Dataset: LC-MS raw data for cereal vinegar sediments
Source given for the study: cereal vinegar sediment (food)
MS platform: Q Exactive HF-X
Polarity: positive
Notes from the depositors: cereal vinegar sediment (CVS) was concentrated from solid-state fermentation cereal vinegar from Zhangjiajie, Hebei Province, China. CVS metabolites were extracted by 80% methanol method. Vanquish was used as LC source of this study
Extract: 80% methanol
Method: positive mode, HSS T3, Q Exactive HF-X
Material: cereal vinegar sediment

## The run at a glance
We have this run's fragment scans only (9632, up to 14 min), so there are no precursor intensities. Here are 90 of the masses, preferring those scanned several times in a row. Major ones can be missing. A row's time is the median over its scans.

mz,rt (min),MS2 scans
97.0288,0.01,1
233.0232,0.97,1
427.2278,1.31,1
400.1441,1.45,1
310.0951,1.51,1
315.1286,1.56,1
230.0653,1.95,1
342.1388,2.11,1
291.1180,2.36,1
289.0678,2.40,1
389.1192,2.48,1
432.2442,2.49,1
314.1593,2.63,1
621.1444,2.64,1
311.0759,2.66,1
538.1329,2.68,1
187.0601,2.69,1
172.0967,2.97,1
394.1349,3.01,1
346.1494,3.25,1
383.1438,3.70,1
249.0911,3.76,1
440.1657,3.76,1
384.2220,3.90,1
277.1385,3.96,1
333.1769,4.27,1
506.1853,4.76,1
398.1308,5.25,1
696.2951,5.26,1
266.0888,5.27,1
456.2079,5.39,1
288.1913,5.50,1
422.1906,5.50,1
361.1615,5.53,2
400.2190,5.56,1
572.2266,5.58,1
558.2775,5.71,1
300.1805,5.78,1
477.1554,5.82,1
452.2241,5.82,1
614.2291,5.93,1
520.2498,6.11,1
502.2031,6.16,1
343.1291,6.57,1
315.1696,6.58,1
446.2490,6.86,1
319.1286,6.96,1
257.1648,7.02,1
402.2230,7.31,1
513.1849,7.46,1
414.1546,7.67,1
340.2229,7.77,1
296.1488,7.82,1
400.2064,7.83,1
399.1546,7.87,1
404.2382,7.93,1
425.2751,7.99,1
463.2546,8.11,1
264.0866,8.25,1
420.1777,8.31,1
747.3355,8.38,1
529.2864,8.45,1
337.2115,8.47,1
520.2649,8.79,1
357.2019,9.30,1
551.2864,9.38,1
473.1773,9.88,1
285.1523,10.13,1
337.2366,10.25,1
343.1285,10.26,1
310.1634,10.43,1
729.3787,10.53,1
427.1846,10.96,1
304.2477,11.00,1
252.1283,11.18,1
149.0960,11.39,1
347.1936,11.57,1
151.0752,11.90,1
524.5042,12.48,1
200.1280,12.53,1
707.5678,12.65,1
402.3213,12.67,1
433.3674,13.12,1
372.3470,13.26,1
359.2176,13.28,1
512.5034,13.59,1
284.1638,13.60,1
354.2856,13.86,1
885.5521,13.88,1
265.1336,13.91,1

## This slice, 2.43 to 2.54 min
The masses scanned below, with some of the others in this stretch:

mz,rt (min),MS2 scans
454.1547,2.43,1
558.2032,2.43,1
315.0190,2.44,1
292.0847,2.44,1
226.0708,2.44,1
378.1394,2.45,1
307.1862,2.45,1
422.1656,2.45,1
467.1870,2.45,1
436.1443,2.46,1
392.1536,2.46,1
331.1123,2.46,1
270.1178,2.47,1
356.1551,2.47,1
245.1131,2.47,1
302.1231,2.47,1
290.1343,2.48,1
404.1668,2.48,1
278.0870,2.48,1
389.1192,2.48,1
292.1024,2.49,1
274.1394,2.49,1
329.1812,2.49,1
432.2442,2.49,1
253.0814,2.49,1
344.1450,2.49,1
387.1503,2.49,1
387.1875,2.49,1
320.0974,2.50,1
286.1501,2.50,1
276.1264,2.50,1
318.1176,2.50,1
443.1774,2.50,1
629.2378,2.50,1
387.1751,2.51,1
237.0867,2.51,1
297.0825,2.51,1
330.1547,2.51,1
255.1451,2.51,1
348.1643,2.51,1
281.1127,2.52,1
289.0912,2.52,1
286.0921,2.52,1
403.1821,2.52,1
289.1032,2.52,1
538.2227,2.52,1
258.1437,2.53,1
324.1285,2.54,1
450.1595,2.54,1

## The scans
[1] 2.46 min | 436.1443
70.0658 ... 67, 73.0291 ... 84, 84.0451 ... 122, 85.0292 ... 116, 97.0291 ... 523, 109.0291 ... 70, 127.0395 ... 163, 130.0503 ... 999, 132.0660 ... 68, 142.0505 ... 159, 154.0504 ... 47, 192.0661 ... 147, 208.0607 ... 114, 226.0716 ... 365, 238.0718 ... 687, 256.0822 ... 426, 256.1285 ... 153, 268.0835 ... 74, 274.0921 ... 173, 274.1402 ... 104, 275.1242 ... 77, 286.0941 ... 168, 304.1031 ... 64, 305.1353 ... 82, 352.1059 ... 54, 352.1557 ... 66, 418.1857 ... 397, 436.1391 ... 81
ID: Composition C17H26NO12+; not identified further.
Peak assignments: 304.1031 C12H18NO8+ | 286.0941 C12H16NO7+ | 268.0835 C12H14NO6+ | 256.0822 C11H14NO6+ | 238.0718 C11H12NO5+ | 226.0716 C10H12NO5+ | 208.0607 C10H10NO4+ | 192.0661 C10H10NO3+ | 154.0504 C7H8NO3+ | 142.0505 C6H8NO3+ | 132.0660 C5H10NO3+ | 130.0503 C5H8NO3+ | 127.0395 C6H7O3+ | 109.0291 C6H5O2+ | 97.0291 C5H5O2+ | 85.0292 C4H5O2+ | 84.0451 C4H6NO+ | 73.0291 C3H5O2+ | 70.0658 C4H8N+

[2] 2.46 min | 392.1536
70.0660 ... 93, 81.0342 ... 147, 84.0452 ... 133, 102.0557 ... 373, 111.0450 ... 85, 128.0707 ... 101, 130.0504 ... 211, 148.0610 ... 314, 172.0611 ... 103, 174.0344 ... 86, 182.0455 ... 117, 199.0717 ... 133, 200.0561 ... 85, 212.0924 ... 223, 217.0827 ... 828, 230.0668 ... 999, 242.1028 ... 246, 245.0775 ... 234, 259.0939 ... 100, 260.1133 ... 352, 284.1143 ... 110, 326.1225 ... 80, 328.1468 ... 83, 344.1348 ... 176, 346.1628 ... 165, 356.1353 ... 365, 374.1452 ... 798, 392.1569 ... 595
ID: Precursor loses H2O to 374.1452, 2 H2O to 356.1353, C5H8O4 to 260.1133, C6H12O6 to 212.0924. By mass alone: 172.0611 C7H10NO4+, 148.0610 C5H10NO4+, 130.0504 C5H8NO3+, 128.0707 C6H10NO2+, 111.0450 C6H7O2+, 102.0557 C4H8NO2+, 84.0452 C4H6NO+, 81.0342 C5H5O+, 70.0660 C4H8N+.

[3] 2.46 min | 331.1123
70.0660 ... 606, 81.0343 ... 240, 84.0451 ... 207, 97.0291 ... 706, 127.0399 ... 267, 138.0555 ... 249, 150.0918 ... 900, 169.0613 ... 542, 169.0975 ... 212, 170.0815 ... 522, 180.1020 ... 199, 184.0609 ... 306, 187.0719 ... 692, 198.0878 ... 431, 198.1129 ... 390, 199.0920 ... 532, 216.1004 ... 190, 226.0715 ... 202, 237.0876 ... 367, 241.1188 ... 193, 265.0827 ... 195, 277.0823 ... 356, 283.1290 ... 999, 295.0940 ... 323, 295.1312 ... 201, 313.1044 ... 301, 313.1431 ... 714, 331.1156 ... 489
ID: Precursor loses H2O to 313.1044, 3 H2O to 277.0823, C6H10O5 to 169.0613. By mass alone: 170.0815 C8H12NO3+, 169.0975 C8H13N2O2+, 169.0613 C7H9N2O3+, 150.0918 C9H12NO+, 138.0555 C7H8NO2+, 127.0399 C6H7O3+, 97.0291 C5H5O2+, 84.0451 C4H6NO+, 81.0343 C5H5O+, 70.0660 C4H8N+. Possible markers: 84.0451 (glutamate or glutamine fragment), 70.0660 (proline immonium).

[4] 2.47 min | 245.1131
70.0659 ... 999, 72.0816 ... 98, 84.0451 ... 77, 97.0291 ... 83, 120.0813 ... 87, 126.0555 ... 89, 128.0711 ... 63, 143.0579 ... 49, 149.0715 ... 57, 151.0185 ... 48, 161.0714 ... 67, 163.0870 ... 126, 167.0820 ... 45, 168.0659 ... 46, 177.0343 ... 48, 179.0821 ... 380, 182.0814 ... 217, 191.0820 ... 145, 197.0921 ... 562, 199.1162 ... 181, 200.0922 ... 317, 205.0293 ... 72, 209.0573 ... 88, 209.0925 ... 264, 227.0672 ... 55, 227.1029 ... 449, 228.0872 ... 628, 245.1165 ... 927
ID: Precursor loses NH3 to 228.0872, H2O to 227.1029, 2 H2O to 209.0925, CH3NO to 200.0922. By mass alone: 128.0711 C6H10NO2+, 126.0555 C6H8NO2+, 120.0813 C8H10N+, 97.0291 C5H5O2+, 84.0451 C4H6NO+, 72.0816 C4H10N+, 70.0659 C4H8N+. Possible markers: 70.0659 (proline immonium).

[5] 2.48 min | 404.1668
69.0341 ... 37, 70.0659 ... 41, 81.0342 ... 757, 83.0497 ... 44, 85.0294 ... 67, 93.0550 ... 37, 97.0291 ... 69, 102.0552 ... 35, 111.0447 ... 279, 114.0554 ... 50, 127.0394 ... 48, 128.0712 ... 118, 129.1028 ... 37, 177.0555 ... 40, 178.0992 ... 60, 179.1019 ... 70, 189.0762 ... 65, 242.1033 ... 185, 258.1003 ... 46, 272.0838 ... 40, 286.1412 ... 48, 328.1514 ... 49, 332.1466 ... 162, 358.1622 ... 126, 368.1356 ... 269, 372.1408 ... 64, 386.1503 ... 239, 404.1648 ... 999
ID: Precursor loses CH2O2 to 358.1622. By mass alone: 128.0712 C6H10NO2+, 127.0394 C6H7O3+, 114.0554 C5H8NO2+, 111.0447 C6H7O2+, 97.0291 C5H5O2+, 83.0497 C5H7O+, 81.0342 C5H5O+, 70.0659 C4H8N+.

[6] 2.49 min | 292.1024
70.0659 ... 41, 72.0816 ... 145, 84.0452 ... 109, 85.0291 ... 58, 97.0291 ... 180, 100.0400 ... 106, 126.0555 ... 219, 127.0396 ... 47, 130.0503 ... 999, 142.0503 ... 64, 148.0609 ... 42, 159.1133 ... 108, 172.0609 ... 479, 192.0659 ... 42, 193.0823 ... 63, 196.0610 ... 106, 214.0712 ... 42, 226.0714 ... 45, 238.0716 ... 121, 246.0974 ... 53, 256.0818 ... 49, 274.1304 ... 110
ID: Composition C11H18NO8+; not identified further.
Peak assignments: 256.0818 C11H14NO6+ loss of 2 H2O | 246.0974 C10H16NO6+ loss of CH2O2 | 238.0716 C11H12NO5+ loss of 3 H2O | 226.0714 C10H12NO5+ | 214.0712 C9H12NO5+ loss of C2H6O3 | 196.0610 C9H10NO4+ | 192.0659 C10H10NO3+ | 172.0609 C7H10NO4+ | 148.0609 C5H10NO4+ | 142.0503 C6H8NO3+ | 130.0503 C5H8NO3+ | 127.0396 C6H7O3+ | 126.0555 C6H8NO2+ | 100.0400 C4H6NO2+ | 97.0291 C5H5O2+ | 85.0291 C4H5O2+ | 84.0452 C4H6NO+ | 72.0816 C4H10N+ | 70.0659 C4H8N+

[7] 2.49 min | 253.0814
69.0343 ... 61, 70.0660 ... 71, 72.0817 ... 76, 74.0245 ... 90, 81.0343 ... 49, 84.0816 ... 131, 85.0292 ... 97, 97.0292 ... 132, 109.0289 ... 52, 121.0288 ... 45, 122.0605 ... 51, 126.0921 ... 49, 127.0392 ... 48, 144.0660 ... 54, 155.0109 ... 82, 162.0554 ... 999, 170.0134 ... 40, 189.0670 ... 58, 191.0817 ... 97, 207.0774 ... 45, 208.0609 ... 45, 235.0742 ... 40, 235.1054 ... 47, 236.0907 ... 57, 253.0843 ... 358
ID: Composition C11H13N2O5+; not identified further.
Peak assignments: 253.0843 precursor | 208.0609 C10H10NO4+ loss of CH3NO | 207.0774 C10H11N2O3+ loss of CH2O2 | 191.0817 C10H11N2O2+ loss of CH2O3 | 189.0670 C10H9N2O2+ loss of CH2O2 + H2O | 162.0554 C9H8NO2+ loss of C2H5NO3 | 144.0660 C6H10NO3+ | 127.0392 C6H7O3+ | 122.0605 C7H8NO+ | 121.0288 C7H5O2+ | 109.0289 C6H5O2+ | 97.0292 C5H5O2+ | 85.0292 C4H5O2+ | 84.0816 C5H10N+ | 81.0343 C5H5O+ | 74.0245 C2H4NO2+ | 70.0660 C4H8N+ | 69.0343 C4H5O+

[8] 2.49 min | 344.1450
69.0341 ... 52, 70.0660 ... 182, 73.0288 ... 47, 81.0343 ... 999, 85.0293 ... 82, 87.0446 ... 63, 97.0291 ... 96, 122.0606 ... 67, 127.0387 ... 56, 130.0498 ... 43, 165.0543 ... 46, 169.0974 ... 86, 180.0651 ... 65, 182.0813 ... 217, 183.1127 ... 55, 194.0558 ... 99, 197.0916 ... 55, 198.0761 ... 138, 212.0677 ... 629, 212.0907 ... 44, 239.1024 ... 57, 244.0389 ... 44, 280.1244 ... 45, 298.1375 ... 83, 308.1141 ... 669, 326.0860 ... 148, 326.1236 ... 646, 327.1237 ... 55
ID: By mass alone: 122.0606 C7H8NO+, 97.0291 C5H5O2+, 87.0446 C4H7O2+, 85.0293 C4H5O2+, 81.0343 C5H5O+, 70.0660 C4H8N+, 69.0341 C4H5O+. Possible markers: 70.0660 (proline immonium).

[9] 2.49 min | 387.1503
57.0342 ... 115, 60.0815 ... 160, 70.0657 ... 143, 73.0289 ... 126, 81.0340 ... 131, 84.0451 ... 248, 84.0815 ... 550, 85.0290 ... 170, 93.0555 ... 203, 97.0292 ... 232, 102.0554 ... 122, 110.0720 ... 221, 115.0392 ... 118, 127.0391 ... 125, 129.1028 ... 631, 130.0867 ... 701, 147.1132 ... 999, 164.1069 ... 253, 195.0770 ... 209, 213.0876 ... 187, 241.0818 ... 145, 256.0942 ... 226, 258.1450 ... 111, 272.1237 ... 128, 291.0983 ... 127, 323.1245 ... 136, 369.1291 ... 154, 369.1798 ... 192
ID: Ranked ion formulas (unconfirmed): C15H23N4O8+, score 0.09. By mass alone: 147.1132 C6H15N2O2+, 130.0867 C6H12NO2+, 129.1028 C6H13N2O+, 127.0391 C6H7O3+, 115.0392 C5H7O3+, 110.0720 C5H8N3+, 102.0554 C4H8NO2+, 97.0292 C5H5O2+, 93.0555 C3H9O3+, 85.0290 C4H5O2+, 84.0815 C5H10N+, 84.0451 C4H6NO+, 81.0340 C5H5O+, 73.0289 C3H5O2+, 70.0657 C4H8N+, 60.0815 C3H10N+, 57.0342 C3H5O+. Possible markers: 110.0720 (histidine immonium), 85.0290 (the acylcarnitine marker), 84.0815 (lysine or pipecolate immonium).

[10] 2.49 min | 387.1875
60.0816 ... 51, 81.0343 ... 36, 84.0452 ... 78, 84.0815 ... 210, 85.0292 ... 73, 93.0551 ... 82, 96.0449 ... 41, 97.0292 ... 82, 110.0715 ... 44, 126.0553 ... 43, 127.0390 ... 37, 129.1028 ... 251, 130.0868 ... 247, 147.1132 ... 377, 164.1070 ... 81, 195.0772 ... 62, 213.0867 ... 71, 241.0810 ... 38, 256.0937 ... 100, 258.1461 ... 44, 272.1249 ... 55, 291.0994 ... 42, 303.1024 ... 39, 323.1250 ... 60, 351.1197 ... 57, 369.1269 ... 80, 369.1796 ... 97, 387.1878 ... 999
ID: Tentatively glutamylglutamyllysine, NCCCCC(NC(=O)C(CCC(=O)O)NC(=O)C(N)CCC(=O)O)C(=O)O or a related isomer (C16H28N4O8, [M+H-H2O]+).
Peak assignments: 387.1878 precursor | 369.1796 C16H25N4O6+ loss of H2O | 323.1250 C15H19N2O6+ | 291.0994 C14H15N2O5+ | 272.1249 C11H18N3O5+ | 258.1461 C11H20N3O4+ | 256.0937 C10H14N3O5+ | 195.0772 C9H11N2O3+ | 164.1070 C10H14NO+ | 147.1132 C6H15N2O2+ | 130.0868 C6H12NO2+ | 129.1028 C6H13N2O+ | 127.0390 C6H7O3+ | 126.0553 C6H8NO2+ | 110.0715 C5H8N3+ | 97.0292 C5H5O2+ | 96.0449 C5H6NO+ | 93.0551 C3H9O3+ | 85.0292 C4H5O2+ | 84.0815 C5H10N+ | 84.0452 C4H6NO+ | 81.0343 C5H5O+ | 60.0816 C3H10N+

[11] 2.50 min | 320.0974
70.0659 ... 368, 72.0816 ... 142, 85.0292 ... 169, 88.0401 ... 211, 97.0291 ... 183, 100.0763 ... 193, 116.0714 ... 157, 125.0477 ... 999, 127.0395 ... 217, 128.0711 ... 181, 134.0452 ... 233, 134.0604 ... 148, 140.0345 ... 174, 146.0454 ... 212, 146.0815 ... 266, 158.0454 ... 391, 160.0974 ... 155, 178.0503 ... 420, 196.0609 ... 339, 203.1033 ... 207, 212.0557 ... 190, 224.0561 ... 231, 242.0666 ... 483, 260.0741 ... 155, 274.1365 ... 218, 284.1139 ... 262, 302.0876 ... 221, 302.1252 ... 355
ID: Ion formula probably C12H18NO9+.
Peak assignments: 302.0876 C12H16NO8+ loss of H2O | 242.0666 C10H12NO6+ loss of C2H6O3 | 224.0561 C10H10NO5+ | 212.0557 C9H10NO5+ | 196.0609 C9H10NO4+ | 178.0503 C9H8NO3+ | 160.0974 C7H14NO3+ | 158.0454 C6H8NO4+ | 146.0815 C6H12NO3+ | 146.0454 C5H8NO4+ | 140.0345 C6H6NO3+ | 134.0604 C8H8NO+ | 134.0452 C4H8NO4+ | 128.0711 C6H10NO2+ | 127.0395 C6H7O3+ | 125.0477 C6H7NO2+• | 116.0714 C5H10NO2+ | 100.0763 C5H10NO+ | 97.0291 C5H5O2+ | 88.0401 C3H6NO2+ | 85.0292 C4H5O2+ | 72.0816 C4H10N+ | 70.0659 C4H8N+

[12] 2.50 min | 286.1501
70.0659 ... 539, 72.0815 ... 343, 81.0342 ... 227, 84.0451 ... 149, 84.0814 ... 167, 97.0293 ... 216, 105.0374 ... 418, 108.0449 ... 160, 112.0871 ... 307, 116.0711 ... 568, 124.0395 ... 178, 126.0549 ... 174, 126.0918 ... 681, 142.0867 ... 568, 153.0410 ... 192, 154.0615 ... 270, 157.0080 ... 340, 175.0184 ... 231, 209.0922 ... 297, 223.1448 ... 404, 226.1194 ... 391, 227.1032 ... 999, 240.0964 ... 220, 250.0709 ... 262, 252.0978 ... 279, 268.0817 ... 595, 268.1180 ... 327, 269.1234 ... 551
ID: By mass alone: 154.0615 C6H8N3O2+, 112.0871 C5H10N3+, 84.0814 C5H10N+, 84.0451 C4H6NO+, 81.0342 C5H5O+, 72.0815 C4H10N+, 70.0659 C4H8N+. Possible markers: 84.0814 (lysine or pipecolate immonium), 70.0659 (proline immonium).

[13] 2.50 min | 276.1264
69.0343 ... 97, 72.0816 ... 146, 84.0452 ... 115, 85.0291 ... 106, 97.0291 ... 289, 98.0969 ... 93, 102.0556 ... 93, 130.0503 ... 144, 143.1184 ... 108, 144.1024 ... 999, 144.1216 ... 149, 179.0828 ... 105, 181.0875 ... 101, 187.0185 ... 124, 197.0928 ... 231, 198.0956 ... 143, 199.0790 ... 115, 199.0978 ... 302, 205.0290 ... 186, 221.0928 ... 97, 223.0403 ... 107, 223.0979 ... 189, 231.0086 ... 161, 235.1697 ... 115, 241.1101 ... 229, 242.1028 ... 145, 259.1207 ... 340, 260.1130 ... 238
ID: Ion formula probably C12H22NO4S+. This spectrum alone may not be enough to confirm it.
Ranked candidates for C12H21NO4S [M+H]+: 2-(7-carboxyheptyl)-1,3-thiazolidine-4-carboxylic acid, O=C(O)CCCCCCCC1NC(C(=O)O)CS1, p=36% | none of these, p=64%
Peak assignments: 199.0978 C10H15O4+ loss of C2H7NS | 199.0790 C10H15O2S+ loss of C2H7NO2 | 198.0956 C10H16NOS+ loss of C2H6O3 | 181.0875 C10H13O3+ | 144.1024 C7H14NO2+ | 130.0503 C5H8NO3+ | 102.0556 C4H8NO2+ | 98.0969 C6H12N+ | 97.0291 C5H5O2+ | 85.0291 C4H5O2+ | 84.0452 C4H6NO+ | 72.0816 C4H10N+ | 69.0343 C4H5O+

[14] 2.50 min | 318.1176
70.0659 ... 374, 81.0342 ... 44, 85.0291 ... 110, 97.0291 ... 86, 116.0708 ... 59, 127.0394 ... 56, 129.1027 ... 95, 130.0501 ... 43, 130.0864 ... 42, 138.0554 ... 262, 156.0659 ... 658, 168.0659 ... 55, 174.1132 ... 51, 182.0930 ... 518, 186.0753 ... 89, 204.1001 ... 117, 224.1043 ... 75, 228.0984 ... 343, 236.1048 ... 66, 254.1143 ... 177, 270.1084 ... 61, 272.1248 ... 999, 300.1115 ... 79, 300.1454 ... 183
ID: Precursor loses C6H10O5 to 156.0659, C6H12O6 to 138.0554. By mass alone: 174.1132 C8H16NO3+, 168.0659 C8H10NO3+, 156.0659 C7H10NO3+, 138.0554 C7H8NO2+, 129.1027 C6H13N2O+, 127.0394 C6H7O3+, 116.0708 C5H10NO2+, 97.0291 C5H5O2+, 85.0291 C4H5O2+, 70.0659 C4H8N+. Possible markers: 70.0659 (proline immonium).

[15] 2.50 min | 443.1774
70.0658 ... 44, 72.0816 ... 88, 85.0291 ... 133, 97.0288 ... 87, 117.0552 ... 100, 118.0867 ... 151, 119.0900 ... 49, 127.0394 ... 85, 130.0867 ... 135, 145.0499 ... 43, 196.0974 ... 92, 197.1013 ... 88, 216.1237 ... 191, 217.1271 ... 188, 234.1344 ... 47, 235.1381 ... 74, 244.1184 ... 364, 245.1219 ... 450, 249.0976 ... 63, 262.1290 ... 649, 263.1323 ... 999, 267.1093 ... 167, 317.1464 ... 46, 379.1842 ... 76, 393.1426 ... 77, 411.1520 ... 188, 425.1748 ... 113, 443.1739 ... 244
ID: By mass alone: 130.0867 C6H12NO2+, 127.0394 C6H7O3+, 118.0867 C5H12NO2+, 117.0552 C5H9O3+, 97.0288 C5H5O2+, 85.0291 C4H5O2+, 72.0816 C4H10N+.

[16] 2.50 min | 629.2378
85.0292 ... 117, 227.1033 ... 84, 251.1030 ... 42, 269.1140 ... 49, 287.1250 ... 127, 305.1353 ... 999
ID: Composition C24H41N2O17+; not identified further.
Peak assignments: 305.1353 C12H21N2O7+ | 287.1250 C12H19N2O6+ | 269.1140 C12H17N2O5+ | 251.1030 C12H15N2O4+ | 227.1033 C10H15N2O4+ | 85.0292 C4H5O2+

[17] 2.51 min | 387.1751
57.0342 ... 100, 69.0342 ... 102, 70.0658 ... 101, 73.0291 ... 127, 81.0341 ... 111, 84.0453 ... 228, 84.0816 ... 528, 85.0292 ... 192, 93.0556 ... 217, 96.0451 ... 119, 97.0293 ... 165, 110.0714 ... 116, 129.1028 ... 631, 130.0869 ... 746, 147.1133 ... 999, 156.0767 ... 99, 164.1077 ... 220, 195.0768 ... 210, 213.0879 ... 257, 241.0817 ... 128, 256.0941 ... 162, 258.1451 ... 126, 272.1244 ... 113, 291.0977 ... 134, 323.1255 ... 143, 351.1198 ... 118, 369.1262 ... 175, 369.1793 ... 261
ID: By mass alone: 164.1077 C10H14NO+, 147.1133 C6H15N2O2+, 130.0869 C6H12NO2+, 129.1028 C6H13N2O+, 110.0714 C5H8N3+, 97.0293 C5H5O2+, 96.0451 C5H6NO+, 85.0292 C4H5O2+, 84.0816 C5H10N+, 84.0453 C4H6NO+, 81.0341 C5H5O+, 73.0291 C3H5O2+, 70.0658 C4H8N+, 69.0342 C4H5O+, 57.0342 C3H5O+. Possible markers: 84.0816 (lysine or pipecolate immonium), 84.0453 (glutamate or glutamine fragment).

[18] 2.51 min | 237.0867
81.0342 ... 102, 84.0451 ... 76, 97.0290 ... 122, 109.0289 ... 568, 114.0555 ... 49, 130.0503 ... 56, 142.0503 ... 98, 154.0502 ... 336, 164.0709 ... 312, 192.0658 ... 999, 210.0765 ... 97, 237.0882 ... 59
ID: Composition C11H13N2O4+; not identified further.
Peak assignments: 237.0882 precursor | 210.0765 C10H12NO4+ loss of HCN | 192.0658 C10H10NO3+ loss of CH3NO | 164.0709 C9H10NO2+ loss of C2H3NO2 | 154.0502 C7H8NO3+ loss of C4H5NO | 142.0503 C6H8NO3+ loss of C5H5NO | 130.0503 C5H8NO3+ | 114.0555 C5H8NO2+ | 109.0289 C6H5O2+ | 97.0290 C5H5O2+ | 84.0451 C4H6NO+ | 81.0342 C5H5O+

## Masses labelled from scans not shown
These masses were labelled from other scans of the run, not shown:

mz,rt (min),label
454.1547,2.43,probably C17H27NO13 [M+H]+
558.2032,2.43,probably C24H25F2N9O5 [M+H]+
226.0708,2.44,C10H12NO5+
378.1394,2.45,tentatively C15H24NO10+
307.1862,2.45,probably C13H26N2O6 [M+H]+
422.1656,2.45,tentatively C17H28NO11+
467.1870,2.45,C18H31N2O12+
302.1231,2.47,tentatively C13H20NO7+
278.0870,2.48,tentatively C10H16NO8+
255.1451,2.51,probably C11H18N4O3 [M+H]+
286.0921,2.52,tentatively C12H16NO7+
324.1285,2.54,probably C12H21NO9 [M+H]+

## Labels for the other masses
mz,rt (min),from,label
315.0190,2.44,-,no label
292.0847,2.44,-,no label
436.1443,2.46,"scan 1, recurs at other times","C17H26NO12+ (perhaps background, or a peak's tail)"
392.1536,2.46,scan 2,no label
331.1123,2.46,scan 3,no label
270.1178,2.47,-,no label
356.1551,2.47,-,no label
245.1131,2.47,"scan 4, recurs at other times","no label (perhaps background, or a peak's tail)"
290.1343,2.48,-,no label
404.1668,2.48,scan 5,no label
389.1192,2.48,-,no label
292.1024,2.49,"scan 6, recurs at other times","C11H18NO8+ (perhaps background, or a peak's tail)"
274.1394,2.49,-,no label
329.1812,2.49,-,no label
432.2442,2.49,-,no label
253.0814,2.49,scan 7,C11H13N2O5+
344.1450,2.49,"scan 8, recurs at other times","no label (perhaps background, or a peak's tail)"
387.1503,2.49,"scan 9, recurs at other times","no label (perhaps background, or a peak's tail)"
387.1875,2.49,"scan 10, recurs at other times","tentatively glutamylglutamyllysine or an isomer, C16H28N4O8 [M+H-H2O]+ (perhaps background, or a peak's tail)"
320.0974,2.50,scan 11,tentatively C12H18NO9+
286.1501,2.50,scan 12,no label
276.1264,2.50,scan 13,tentatively C12H22NO4S+
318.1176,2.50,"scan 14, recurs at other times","no label (perhaps background, or a peak's tail)"
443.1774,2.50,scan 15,no label
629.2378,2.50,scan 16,C24H41N2O17+
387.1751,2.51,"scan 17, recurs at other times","no label (perhaps background, or a peak's tail)"
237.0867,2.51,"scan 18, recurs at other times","C11H13N2O4+ (perhaps background, or a peak's tail)"
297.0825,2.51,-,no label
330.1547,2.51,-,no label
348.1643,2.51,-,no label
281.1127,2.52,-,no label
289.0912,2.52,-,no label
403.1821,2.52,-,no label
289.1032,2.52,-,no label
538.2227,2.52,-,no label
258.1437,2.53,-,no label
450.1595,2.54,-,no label